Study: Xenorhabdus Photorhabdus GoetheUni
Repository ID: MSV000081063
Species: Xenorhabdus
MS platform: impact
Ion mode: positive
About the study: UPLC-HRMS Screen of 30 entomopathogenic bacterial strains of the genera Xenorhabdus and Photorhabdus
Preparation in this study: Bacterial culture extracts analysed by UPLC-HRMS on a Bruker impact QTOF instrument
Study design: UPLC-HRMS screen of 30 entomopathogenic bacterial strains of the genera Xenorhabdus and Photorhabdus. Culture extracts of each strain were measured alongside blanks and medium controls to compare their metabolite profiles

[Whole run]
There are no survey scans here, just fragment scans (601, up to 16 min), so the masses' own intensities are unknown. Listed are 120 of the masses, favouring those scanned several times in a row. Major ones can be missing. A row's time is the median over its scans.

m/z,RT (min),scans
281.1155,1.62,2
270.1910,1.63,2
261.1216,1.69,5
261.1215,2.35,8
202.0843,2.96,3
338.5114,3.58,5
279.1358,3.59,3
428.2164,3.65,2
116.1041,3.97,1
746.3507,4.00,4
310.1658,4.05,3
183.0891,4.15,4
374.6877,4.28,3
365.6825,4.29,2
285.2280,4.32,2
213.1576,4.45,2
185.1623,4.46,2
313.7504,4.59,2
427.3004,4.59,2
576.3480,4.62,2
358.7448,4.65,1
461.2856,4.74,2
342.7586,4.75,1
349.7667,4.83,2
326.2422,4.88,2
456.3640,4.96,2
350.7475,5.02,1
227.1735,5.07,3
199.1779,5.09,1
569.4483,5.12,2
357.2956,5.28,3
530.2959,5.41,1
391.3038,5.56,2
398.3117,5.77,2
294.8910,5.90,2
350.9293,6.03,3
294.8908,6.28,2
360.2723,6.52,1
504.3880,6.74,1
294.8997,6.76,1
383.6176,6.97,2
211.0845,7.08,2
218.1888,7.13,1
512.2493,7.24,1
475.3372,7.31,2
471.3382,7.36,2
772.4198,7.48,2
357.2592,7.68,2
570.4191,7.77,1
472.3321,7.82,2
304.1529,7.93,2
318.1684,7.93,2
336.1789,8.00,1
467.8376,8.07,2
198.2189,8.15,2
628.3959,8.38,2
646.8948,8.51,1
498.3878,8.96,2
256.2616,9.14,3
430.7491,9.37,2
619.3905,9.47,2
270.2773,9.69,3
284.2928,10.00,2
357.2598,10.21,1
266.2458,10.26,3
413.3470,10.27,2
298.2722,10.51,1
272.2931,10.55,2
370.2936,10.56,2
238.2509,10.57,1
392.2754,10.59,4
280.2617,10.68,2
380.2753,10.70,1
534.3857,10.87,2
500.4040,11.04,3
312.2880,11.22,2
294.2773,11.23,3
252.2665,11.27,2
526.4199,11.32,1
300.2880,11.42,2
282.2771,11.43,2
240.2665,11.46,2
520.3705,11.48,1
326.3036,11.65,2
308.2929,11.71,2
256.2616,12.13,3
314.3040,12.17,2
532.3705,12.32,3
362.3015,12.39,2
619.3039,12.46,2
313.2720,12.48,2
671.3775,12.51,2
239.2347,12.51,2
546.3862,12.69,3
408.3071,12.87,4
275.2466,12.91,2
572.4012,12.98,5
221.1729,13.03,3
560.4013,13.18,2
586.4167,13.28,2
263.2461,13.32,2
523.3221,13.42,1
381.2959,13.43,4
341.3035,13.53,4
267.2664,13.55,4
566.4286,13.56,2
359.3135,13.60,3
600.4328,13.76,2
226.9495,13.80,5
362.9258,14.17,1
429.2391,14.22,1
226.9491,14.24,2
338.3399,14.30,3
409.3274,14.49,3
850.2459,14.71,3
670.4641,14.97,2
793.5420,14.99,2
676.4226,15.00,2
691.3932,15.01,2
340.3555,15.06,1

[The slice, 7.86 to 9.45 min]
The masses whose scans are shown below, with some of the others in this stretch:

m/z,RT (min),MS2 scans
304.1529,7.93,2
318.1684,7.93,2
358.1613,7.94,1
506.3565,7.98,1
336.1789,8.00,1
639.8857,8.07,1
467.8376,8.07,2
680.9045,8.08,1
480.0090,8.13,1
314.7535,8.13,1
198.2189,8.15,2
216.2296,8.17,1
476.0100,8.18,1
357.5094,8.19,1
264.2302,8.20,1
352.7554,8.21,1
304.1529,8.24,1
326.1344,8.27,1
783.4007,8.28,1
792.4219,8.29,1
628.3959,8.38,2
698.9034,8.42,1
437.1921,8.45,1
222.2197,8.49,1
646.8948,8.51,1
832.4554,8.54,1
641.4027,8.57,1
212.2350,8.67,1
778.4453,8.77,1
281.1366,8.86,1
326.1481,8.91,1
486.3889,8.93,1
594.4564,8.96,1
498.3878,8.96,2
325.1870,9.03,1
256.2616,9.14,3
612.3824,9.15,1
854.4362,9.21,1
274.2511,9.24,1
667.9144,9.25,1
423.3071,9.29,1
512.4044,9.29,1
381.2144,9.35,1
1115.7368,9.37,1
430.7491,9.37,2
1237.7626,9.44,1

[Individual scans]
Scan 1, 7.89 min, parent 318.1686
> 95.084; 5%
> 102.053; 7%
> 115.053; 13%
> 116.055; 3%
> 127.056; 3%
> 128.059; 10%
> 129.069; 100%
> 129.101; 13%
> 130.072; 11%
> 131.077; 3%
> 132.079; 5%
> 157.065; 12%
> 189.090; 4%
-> The ion is C18H24NO4+.
Peak formulas, by exact mass:
- m/z 95.084 C7H11+
- m/z 102.053 C4H8NO2+
- m/z 115.053 C9H7+
- m/z 129.069 C10H9+ (loss of C8H15NO4)
- m/z 132.079 C9H10N+ (loss of C9H14O4)
- m/z 157.065 C11H9O+ (loss of C7H15NO3)

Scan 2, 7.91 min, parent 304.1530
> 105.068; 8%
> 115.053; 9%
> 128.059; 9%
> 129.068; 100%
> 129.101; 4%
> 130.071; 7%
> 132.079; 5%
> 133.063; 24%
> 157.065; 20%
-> Best ion formula, uncertain: C17H22NO4+. A better scan would help confirm this.
Peak formulas, by exact mass:
- m/z 105.068 C8H9+ (loss of C9H13NO4)
- m/z 115.053 C9H7+ (loss of C8H15NO4)
- m/z 129.068 C10H9+ (loss of C7H13NO4)
- m/z 132.079 C9H10N+ (loss of C8H12O4)
- m/z 133.063 C9H9O+ (loss of C8H13NO3)

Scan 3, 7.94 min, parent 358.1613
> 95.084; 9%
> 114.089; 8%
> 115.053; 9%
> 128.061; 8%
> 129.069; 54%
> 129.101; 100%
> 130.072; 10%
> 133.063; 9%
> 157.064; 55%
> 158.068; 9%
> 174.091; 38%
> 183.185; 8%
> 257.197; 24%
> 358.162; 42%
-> Best ion formula, uncertain: C18H25NNaO5+. The call may need more than this one scan.
Peak formulas, by exact mass:
- m/z 114.089 C6H12NO+
- m/z 115.053 C9H7+
- m/z 129.069 C10H9+
- m/z 157.064 C11H9O+
- m/z 174.091 C11H12NO+ (loss of C7H13NaO4)
- m/z 358.162 precursor

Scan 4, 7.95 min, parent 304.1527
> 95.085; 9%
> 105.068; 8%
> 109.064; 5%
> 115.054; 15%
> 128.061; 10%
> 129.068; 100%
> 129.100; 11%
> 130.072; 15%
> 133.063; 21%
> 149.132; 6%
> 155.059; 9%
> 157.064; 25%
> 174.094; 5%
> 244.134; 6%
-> Best ion formula, uncertain: C17H22NO4+. A better scan would help confirm this.
Peak formulas, by exact mass:
- m/z 95.085 C7H11+
- m/z 105.068 C8H9+ (loss of C9H13NO4)
- m/z 109.064 C7H9O+ (loss of C10H13NO3)
- m/z 115.054 C9H7+ (loss of C8H15NO4)
- m/z 129.068 C10H9+ (loss of C7H13NO4)
- m/z 133.063 C9H9O+ (loss of C8H13NO3)
- m/z 149.132 C11H17+ (loss of C6H5NO4)
- m/z 157.064 C11H9O+ (loss of C6H13NO3)

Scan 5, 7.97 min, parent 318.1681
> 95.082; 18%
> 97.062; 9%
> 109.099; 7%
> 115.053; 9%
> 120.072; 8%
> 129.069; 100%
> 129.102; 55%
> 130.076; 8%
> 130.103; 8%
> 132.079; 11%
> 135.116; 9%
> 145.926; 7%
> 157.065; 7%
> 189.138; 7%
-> Best ion formula, uncertain: C18H24NO4+.
Peak formulas, by exact mass:
- m/z 97.062 C6H9O+
- m/z 109.099 C8H13+
- m/z 115.053 C9H7+
- m/z 129.069 C10H9+ (loss of C8H15NO4)
- m/z 132.079 C9H10N+ (loss of C9H14O4)
- m/z 135.116 C10H15+ (loss of C8H9NO4)
- m/z 157.065 C11H9O+ (loss of C7H15NO3)

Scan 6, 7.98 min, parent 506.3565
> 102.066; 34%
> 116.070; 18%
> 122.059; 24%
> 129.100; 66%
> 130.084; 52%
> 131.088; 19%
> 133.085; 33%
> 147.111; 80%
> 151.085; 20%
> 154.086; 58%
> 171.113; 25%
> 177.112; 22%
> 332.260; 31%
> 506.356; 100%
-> Ion C28H48N3O5+, likely [M+H]+ of C28H47N3O5; structure open. A better scan would help confirm this.
Peak formulas, by exact mass:
- m/z 102.066 C3H8N3O+
- m/z 116.070 C5H10NO2+
- m/z 122.059 C7H8NO+
- m/z 130.084 C6H12NO2+
- m/z 147.111 C6H15N2O2+
- m/z 151.085 C8H11N2O+
- m/z 154.086 C8H12NO2+
- m/z 171.113 C13H15+
- m/z 506.356 precursor

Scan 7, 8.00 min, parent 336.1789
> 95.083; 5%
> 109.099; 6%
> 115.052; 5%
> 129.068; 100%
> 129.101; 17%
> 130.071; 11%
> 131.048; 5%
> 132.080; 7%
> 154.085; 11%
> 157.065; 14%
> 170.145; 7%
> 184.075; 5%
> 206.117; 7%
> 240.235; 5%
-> Best ion formula, uncertain: C18H26NO5+.
Peak formulas, by exact mass:
- m/z 95.083 C7H11+
- m/z 109.099 C8H13+
- m/z 115.052 C9H7+
- m/z 129.068 C10H9+
- m/z 131.048 C9H7O+
- m/z 132.080 C9H10N+
- m/z 154.085 C8H12NO2+ (loss of C10H14O3)
- m/z 157.065 C11H9O+ (loss of C7H17NO4)
- m/z 184.075 C12H10NO+
- m/z 206.117 C12H16NO2+ (loss of C6H10O3)

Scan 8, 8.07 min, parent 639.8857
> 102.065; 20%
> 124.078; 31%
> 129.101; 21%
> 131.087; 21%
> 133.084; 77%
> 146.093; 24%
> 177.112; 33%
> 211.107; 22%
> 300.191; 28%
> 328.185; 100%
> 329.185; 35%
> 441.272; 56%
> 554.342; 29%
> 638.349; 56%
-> Unknown.

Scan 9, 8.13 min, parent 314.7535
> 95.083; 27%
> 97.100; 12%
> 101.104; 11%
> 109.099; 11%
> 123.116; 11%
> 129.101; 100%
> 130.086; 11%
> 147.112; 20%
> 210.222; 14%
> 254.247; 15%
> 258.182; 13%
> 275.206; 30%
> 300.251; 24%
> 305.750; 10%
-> Fragments with one fitting formula: 97.100 C7H13+.

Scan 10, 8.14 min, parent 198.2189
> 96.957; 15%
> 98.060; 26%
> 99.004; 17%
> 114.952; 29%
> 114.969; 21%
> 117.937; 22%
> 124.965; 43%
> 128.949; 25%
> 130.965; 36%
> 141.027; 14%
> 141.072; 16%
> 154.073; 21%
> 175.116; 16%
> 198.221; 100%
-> Best ion formula, uncertain: C13H28N+. A better scan would help confirm this. Some main peaks are unassigned, so the spectrum may be mixed.

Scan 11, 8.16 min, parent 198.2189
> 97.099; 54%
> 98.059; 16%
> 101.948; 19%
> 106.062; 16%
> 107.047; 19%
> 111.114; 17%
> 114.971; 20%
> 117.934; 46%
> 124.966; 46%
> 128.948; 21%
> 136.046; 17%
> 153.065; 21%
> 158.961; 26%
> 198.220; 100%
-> Best ion formula, uncertain: C13H28N+. A better scan would help confirm this. Some main peaks are unassigned, so the spectrum may be mixed.

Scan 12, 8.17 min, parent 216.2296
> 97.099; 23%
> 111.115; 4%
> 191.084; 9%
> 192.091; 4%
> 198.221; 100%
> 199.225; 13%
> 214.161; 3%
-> A weak lead: SPB 13:0;O, C13H29NO, [M+H]+. A better scan would help confirm this.
Peak formulas, by exact mass:
- m/z 97.099 C7H13+
- m/z 111.115 C8H15+
- m/z 198.221 C13H28N+ (loss of H2O)

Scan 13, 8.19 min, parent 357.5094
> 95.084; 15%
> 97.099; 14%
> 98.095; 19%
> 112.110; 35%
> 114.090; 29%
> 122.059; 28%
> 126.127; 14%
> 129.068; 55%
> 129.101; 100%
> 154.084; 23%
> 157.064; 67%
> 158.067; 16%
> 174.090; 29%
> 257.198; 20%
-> Fragments with one fitting formula: 126.127 C8H16N+, 112.110 C7H14N+, 98.095 C6H12N+, 97.099 C7H13+.

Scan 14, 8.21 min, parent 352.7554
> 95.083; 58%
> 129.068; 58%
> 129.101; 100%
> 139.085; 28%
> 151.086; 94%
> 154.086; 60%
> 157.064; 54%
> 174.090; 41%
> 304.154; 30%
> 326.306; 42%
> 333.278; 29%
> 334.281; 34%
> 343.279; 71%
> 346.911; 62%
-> Unknown.

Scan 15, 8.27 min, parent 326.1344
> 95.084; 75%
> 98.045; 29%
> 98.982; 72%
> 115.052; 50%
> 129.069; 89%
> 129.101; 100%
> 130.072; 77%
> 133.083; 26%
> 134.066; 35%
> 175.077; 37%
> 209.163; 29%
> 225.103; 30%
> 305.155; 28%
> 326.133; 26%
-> Fragments with one fitting formula: 129.069 C10H9+.

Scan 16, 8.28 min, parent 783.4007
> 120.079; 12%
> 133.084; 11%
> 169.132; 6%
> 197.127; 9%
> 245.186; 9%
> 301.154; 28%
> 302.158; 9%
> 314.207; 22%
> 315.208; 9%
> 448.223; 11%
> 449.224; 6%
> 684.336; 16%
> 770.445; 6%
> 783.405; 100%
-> Best ion formula, uncertain: C41H56N6NaO8+. Another ion of the same compound would help confirm this.
Peak formulas, by exact mass:
- m/z 120.079 C8H10N+
- m/z 169.132 C9H17N2O+
- m/z 783.405 precursor

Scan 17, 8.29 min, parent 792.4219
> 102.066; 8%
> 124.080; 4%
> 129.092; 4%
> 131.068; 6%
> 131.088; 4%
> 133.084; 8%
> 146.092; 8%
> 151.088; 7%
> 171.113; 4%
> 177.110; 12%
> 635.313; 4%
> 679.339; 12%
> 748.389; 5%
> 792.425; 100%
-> No confident match or formula.

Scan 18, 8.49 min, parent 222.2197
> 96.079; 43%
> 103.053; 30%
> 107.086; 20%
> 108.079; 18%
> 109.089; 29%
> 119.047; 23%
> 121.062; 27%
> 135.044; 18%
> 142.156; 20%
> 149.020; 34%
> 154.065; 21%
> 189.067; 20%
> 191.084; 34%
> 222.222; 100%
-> Best ion formula, uncertain: C15H28N+. A better scan would help confirm this. Some main peaks are unassigned, so the spectrum may be mixed.

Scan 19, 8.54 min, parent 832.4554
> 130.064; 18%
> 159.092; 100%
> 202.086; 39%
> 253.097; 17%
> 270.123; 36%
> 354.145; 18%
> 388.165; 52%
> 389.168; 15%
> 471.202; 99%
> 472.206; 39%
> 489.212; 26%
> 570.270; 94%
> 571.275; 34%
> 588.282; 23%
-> Best ion formula, uncertain: C44H62N7O9+.
Peak formulas, by exact mass:
- m/z 130.064 C9H8N+
- m/z 159.092 C10H11N2+

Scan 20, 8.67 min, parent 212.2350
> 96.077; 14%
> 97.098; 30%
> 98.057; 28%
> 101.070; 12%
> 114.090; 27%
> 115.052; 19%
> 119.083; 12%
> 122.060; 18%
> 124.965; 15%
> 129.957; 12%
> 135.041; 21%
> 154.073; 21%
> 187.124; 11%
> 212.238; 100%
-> Fragments with one fitting formula: 97.098 C7H13+.

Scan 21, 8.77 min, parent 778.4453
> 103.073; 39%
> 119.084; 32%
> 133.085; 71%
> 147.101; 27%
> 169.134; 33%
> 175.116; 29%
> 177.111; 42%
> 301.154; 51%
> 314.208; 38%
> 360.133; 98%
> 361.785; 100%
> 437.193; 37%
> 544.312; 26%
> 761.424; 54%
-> Best ion formula, uncertain: C41H60N7O8+.
Peak formulas, by exact mass:
- m/z 119.084 C9H11+
- m/z 147.101 C7H15O3+
- m/z 761.424 C41H57N6O8+ (loss of NH3)

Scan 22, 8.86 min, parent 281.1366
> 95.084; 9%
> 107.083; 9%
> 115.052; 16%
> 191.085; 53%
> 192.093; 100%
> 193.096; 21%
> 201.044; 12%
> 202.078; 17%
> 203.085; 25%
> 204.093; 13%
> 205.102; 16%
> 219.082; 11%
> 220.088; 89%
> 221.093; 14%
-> Best ion formula, uncertain: C15H21O5+. A better scan would help confirm this. Some main peaks are unassigned, so the spectrum may be mixed.

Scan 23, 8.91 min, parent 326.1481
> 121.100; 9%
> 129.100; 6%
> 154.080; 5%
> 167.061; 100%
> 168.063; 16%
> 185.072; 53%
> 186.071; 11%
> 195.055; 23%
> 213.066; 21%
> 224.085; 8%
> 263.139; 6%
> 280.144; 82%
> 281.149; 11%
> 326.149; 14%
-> Ion C18H20N3O3+, likely [M+H]+ of C18H19N3O3; structure open.

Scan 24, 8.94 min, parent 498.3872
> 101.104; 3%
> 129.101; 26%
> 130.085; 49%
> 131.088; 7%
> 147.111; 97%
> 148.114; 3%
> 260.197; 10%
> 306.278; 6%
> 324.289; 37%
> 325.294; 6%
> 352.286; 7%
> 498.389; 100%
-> Ion C27H52N3O5+, likely [M+H]+ of C27H51N3O5; structure open.
Peak formulas, by exact mass:
- m/z 130.085 C6H12NO2+
- m/z 147.111 C6H15N2O2+
- m/z 306.278 C20H36NO+ (loss of C7H16N2O4)
- m/z 324.289 C20H38NO2+ (loss of C7H14N2O3)
- m/z 498.389 precursor

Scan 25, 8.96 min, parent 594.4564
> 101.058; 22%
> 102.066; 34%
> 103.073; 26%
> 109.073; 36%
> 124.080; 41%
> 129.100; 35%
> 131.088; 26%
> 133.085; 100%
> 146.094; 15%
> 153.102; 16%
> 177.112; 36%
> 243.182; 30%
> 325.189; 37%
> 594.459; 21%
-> Not annotated.

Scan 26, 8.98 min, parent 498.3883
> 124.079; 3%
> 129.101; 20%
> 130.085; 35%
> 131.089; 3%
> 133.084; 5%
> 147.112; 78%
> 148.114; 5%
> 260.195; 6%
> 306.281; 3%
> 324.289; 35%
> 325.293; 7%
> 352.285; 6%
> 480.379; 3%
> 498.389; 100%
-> Ion C27H52N3O5+, likely [M+H]+ of C27H51N3O5; structure open.
Peak formulas, by exact mass:
- m/z 130.085 C6H12NO2+
- m/z 147.112 C6H15N2O2+
- m/z 260.195 C12H26N3O3+
- m/z 324.289 C20H38NO2+ (loss of C7H14N2O3)
- m/z 498.389 precursor

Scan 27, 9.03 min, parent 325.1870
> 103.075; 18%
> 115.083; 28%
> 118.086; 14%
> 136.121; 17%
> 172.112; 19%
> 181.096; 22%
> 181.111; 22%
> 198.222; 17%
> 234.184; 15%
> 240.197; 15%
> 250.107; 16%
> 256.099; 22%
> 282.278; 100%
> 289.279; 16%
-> Fragments with one fitting formula: 118.086 C5H12NO2+.

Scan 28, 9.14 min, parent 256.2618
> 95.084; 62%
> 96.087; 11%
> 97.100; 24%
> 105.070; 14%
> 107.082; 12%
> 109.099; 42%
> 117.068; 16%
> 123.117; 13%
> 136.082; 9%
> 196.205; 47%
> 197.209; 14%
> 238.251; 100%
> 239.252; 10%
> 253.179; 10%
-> Best ion formula, uncertain: C16H34NO+.
Peak formulas, by exact mass:
- m/z 95.084 C7H11+
- m/z 97.100 C7H13+ (loss of C9H21NO)
- m/z 109.099 C8H13+
- m/z 123.117 C9H15+
- m/z 196.205 C13H26N+ (loss of C3H8O)
- m/z 238.251 C16H32N+ (loss of H2O)

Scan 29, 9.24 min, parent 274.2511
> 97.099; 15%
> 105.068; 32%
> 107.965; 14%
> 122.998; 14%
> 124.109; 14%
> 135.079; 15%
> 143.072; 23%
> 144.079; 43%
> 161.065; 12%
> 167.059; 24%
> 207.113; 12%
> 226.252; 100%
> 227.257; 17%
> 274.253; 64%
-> Best ion formula, uncertain: C19H32N+.

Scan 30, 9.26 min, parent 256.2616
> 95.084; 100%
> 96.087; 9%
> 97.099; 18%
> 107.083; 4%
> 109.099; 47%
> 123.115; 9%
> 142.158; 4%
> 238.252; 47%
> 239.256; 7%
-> Best ion formula, uncertain: C16H34NO+. A better scan would help confirm this.
Peak formulas, by exact mass:
- m/z 95.084 C7H11+
- m/z 97.099 C7H13+ (loss of C9H21NO)
- m/z 109.099 C8H13+
- m/z 123.115 C9H15+
- m/z 238.252 C16H32N+ (loss of H2O)

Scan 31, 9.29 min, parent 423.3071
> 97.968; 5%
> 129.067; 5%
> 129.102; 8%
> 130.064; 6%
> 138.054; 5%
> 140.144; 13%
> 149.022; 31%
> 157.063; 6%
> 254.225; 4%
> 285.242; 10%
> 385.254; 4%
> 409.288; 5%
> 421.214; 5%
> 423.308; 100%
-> No annotation.

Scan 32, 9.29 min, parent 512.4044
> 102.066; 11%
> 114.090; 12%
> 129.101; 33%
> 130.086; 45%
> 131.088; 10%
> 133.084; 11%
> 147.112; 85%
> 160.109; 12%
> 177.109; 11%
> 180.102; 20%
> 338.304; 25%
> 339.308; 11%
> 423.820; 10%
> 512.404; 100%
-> Formula candidates: C28H54N3O5+, score 0.14.

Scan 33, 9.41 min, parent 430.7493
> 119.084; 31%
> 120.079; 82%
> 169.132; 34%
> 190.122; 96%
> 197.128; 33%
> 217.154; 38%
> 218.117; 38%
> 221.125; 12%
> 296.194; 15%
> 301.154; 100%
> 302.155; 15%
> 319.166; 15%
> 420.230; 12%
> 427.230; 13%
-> Unknown.

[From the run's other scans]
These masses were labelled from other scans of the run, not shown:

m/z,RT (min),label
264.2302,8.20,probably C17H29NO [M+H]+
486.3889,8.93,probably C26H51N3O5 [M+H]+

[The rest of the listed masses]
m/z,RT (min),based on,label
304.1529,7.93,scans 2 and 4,tentatively C17H22NO4+
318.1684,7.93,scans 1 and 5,C18H24NO4+
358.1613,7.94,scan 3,tentatively C18H25NNaO5+
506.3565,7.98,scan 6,probably C28H47N3O5 [M+H]+
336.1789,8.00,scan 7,tentatively C18H26NO5+
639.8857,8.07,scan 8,unknown
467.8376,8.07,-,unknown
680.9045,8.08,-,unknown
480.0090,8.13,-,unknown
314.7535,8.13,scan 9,unknown
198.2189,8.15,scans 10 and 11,tentatively C13H28N+ (the spectrum may be mixed)
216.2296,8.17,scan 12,"tentatively SPB 13:0;O, C13H29NO [M+H]+"
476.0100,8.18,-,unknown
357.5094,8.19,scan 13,unknown
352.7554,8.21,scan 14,unknown
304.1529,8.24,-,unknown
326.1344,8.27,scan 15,unknown
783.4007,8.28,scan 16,tentatively C41H56N6NaO8+
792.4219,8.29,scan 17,unknown
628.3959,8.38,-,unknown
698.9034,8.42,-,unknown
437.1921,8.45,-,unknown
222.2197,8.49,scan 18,tentatively C15H28N+ (the spectrum may be mixed)
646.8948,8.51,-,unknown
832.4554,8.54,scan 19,tentatively C44H62N7O9+
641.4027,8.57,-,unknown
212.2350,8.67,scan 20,unknown
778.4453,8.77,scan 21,tentatively C41H60N7O8+
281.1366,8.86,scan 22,tentatively C15H21O5+ (the spectrum may be mixed)
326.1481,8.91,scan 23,probably C18H19N3O3 [M+H]+
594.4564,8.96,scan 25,unknown
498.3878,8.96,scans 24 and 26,probably C27H51N3O5 [M+H]+
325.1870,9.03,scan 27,unknown
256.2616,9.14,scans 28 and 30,tentatively C16H34NO+
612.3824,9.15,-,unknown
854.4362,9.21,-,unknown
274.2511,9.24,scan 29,tentatively C19H32N+
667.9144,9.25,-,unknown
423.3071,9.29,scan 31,unknown
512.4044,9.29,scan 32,unknown
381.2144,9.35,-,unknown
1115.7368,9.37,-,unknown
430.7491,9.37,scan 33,unknown
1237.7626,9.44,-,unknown